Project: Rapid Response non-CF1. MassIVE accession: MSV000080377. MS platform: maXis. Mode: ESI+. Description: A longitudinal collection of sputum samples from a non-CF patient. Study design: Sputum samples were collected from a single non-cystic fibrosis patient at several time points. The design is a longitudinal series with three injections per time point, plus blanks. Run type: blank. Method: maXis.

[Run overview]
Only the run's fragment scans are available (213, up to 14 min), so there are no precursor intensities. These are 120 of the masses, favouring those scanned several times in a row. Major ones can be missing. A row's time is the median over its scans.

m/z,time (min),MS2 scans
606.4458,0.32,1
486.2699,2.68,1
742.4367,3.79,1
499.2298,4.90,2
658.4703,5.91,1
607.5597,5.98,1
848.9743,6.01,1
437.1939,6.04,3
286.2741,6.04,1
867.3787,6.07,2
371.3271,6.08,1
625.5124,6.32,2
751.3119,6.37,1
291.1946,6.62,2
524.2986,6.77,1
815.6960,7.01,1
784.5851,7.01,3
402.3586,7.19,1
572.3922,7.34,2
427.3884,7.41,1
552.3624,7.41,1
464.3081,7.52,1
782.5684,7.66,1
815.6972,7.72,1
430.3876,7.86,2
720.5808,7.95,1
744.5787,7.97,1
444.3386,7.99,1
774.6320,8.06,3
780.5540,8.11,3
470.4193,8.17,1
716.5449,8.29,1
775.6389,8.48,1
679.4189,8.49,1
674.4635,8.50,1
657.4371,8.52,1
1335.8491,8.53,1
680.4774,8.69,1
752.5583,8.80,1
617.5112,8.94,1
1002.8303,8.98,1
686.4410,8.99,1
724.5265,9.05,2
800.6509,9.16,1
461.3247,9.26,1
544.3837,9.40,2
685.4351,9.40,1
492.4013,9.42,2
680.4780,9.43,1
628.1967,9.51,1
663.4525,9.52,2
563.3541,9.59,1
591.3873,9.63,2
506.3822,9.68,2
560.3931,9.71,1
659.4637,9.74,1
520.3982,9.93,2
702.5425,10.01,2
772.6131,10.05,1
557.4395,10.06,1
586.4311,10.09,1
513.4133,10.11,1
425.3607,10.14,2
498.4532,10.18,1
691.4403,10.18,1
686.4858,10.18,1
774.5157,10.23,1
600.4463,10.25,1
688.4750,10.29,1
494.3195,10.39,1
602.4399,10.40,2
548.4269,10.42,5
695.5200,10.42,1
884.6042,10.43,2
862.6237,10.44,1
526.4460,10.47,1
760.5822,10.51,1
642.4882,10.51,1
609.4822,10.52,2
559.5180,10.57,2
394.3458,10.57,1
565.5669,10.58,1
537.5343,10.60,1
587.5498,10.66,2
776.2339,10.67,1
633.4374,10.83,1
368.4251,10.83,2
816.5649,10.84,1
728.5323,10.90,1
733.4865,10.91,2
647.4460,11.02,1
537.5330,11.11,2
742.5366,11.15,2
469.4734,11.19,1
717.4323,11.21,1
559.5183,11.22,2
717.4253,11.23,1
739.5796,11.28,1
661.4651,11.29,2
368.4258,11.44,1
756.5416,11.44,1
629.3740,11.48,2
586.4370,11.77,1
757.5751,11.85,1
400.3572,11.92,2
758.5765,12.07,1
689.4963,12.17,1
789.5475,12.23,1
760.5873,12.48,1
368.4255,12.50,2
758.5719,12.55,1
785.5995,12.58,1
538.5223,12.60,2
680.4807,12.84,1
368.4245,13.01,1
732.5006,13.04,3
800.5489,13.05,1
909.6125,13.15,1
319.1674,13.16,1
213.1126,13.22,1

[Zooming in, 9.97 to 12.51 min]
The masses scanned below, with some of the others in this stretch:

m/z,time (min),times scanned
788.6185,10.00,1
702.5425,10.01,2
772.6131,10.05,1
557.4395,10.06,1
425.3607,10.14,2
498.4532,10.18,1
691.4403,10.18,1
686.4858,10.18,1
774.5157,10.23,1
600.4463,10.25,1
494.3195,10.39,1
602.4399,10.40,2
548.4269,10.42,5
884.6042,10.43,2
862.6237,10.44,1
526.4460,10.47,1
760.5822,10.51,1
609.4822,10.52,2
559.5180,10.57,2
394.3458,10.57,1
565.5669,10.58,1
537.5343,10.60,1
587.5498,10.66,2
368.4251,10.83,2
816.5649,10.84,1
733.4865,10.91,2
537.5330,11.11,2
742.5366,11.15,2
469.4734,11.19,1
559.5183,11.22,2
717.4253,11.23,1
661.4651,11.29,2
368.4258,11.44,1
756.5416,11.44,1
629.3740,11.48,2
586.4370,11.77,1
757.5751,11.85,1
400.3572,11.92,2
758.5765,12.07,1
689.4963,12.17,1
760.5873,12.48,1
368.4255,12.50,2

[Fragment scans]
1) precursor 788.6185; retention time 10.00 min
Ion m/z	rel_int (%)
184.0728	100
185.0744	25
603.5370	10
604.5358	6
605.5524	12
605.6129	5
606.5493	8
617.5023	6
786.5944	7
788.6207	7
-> C44H87NO8P+; most likely C44H86NO8P as [M+H]+. No structure assigned. Confidence 0.84. Class: Glycerophospholipids.
Peak assignments: 184.0728 = C5H15NO4P+; 788.6207 = C44H87NO8P+ precursor

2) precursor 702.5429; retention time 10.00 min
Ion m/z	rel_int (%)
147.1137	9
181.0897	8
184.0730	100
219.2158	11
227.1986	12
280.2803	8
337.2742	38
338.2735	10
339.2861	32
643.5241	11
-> C39H77NO7P+; most likely C39H76NO7P as [M+H]+. No structure assigned. Confidence 0.75. Class: Glycerophospholipids.
Peak assignments: 184.0730 = C5H15NO4P+; 337.2742 = C21H37O3+

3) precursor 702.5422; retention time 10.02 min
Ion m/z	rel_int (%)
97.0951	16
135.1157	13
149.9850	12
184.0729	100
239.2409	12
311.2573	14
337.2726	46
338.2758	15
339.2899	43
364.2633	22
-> Tentative composition C39H77NO7P+. Confidence 0.79. Class: Glycerophospholipids.
Peak assignments: 135.1157 = C10H15+; 184.0729 = C5H15NO4P+; 311.2573 = C19H35O3+; 337.2726 = C21H37O3+; 339.2899 = C21H39O3+; 364.2633 = C25H34NO+

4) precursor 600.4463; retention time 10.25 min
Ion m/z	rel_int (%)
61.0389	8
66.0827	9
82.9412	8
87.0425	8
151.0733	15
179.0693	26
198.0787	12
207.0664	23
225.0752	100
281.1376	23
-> Tentative composition C33H62NO8+. This scan alone may not settle the call. Confidence 0.78.
Peak assignments: 179.0693 = C10H11O3+; 207.0664 = C14H9NO+•; 225.0752 = C11H13O5+; 281.1376 = C15H21O5+

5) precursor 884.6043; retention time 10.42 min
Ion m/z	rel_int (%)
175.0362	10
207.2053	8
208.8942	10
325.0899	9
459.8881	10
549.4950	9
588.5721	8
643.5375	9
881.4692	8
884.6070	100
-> The ion is C46H87NNaO13+. This ion alone may not settle the call.

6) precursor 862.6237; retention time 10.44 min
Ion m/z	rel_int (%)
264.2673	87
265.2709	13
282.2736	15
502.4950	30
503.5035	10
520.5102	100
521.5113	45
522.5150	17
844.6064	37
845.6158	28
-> A weak lead: Hex2Cer 34:1;O2, C46H87NO13, [M+H]+. Confidence 0.59.
Peak assignments: 264.2673 = C18H34N+; 502.4950 = C34H64NO+; 520.5102 = C34H66NO2+

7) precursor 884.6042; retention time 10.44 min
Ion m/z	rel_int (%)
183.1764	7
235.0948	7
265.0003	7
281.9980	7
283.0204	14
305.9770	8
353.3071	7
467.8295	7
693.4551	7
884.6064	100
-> Elutes with scan 6, and the two masses fit one molecule, C46H87NO13, as [M+H]+ there and [M+Na]+ here. The ion is then C46H87NNaO13+.

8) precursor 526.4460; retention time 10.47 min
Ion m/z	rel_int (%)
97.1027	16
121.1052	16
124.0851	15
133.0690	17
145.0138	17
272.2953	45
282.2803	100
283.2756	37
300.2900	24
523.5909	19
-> Tentative composition C31H60NO5+. Some main peaks are unassigned, so the spectrum may be mixed.

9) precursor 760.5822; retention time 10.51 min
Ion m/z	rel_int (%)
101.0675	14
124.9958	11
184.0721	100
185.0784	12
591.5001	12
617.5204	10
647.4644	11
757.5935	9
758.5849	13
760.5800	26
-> C42H83NO8P+; most likely C42H82NO8P as [M+H]+. No structure assigned. Confidence 0.80. Class: Glycerophospholipids.
Peak assignments: 184.0721 = C5H15NO4P+; 647.4644 = C35H68O8P+; 760.5800 = C42H83NO8P+ precursor

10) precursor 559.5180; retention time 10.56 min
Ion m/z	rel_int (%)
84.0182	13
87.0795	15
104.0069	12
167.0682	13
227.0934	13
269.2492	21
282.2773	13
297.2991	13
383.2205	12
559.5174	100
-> Tentative composition C34H68N2NaO2+. This ion alone may not settle the call.

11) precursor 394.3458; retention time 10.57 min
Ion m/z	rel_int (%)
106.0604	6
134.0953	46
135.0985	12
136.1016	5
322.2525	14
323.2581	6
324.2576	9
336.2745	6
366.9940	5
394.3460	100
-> Tentative composition C28H44N+.

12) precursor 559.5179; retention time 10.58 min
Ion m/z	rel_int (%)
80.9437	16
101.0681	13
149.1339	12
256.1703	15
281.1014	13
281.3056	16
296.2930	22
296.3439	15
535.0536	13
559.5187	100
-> Tentative composition C34H68N2NaO2+. This ion alone may not settle the call.

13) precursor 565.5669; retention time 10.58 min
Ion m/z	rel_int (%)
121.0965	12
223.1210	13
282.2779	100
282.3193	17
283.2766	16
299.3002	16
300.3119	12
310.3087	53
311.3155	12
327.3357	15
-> Tentative composition C36H73N2O2+. Confidence 0.58.
Peak assignments: 121.0965 = C4H13N2O2+; 282.2779 = C18H36NO+; 310.3087 = C20H40NO+; 327.3357 = C20H43N2O+
Chance of each structure for C36H72N2O2 [M+H]+: N-[2-(hexadecanoylamino)ethyl]octadecanamide, CCCCCCCCCCCCCCCCCC(=O)NCCNC(=O)CCCCCCCCCCCCCCC 20%; N-[4-(hexadecanoylamino)butyl]hexadecanamide, CCCCCCCCCCCCCCCC(=O)NCCCCNC(=O)CCCCCCCCCCCCCCC 5%; none of these 75%

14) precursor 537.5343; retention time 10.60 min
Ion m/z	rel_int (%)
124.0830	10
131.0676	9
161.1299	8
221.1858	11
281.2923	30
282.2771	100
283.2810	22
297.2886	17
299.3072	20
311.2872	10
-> Tentative composition C34H69N2O2+. This scan alone may not settle the call. Confidence 0.81.
Peak assignments: 282.2771 = C18H36NO+; 297.2886 = C18H37N2O+
Chance of each structure for C34H68N2O2 [M+H]+: N-[2-(hexadecanoylamino)ethyl]hexadecanamide, CCCCCCCCCCCCCCCC(=O)NCCNC(=O)CCCCCCCCCCCCCCC 27%; 2-hexyl-N-[2-(2-hexyldecanoylamino)ethyl]decanamide, CCCCCCCCC(CCCCCC)C(=O)NCCNC(=O)C(CCCCCC)CCCCCCCC 3%; none of these 70%

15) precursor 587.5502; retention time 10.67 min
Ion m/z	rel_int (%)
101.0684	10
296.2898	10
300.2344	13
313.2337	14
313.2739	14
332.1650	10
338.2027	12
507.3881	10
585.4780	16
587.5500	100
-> The ion is C36H72N2NaO2+. This ion alone may not settle the call.

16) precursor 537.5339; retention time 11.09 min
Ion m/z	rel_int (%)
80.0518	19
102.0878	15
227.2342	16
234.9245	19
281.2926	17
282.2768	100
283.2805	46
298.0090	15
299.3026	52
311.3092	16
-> The ion is C34H69N2O2+. This scan alone may not settle the call. Some main peaks are unassigned, so the spectrum may be mixed.

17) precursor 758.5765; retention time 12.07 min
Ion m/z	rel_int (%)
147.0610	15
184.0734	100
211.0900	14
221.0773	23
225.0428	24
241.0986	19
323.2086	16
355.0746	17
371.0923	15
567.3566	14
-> Tentative composition C42H81NO8P+. This scan alone may not settle the call.

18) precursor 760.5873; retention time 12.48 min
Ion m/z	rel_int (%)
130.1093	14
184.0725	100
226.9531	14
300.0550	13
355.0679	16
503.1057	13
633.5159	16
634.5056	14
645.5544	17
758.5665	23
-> Probably PC 34:1, C42H82NO8P, as [M+H]+.

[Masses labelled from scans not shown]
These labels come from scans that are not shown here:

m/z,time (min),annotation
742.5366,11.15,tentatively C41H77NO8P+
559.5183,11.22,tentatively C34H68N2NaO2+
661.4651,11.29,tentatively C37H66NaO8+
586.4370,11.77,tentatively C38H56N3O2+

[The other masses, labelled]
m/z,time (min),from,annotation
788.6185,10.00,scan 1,probably C44H86NO8P [M+H]+
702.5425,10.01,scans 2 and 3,probably C39H76NO7P [M+H]+
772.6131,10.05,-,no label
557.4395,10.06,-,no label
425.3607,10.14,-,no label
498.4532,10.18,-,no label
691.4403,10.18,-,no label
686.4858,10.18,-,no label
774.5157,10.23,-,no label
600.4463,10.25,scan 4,tentatively C33H62NO8+
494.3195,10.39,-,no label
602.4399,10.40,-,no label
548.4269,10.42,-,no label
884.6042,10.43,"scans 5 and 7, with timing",probably [M+Na]+ of the molecule that gives 862.6237 (tentatively Hex2Cer 34:1;O2)
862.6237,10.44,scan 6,"tentatively Hex2Cer 34:1;O2, C46H87NO13 [M+H]+"
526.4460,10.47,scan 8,tentatively C31H60NO5+ (the spectrum may be mixed)
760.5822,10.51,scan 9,probably C42H82NO8P [M+H]+
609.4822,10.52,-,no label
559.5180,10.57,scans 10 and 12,tentatively C34H68N2NaO2+
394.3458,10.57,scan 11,tentatively C28H44N+
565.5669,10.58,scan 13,tentatively C36H73N2O2+
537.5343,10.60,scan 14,tentatively C34H69N2O2+
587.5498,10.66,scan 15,probably C36H72N2NaO2+
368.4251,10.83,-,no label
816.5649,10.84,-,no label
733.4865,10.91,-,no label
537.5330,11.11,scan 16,probably C34H69N2O2+ (the spectrum may be mixed)
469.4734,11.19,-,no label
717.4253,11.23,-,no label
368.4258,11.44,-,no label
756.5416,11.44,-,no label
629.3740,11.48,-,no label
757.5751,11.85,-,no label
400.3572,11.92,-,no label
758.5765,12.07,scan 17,tentatively C42H81NO8P+
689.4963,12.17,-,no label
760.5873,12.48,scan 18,"likely PC 34:1, C42H82NO8P [M+H]+"
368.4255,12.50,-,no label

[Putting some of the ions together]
- At 10.44 min, 2 masses probably come from one molecule, tentatively Hex2Cer 34:1;O2 (C46H87NO13): 862.6237 [M+H]+ and 884.6042 [M+Na]+.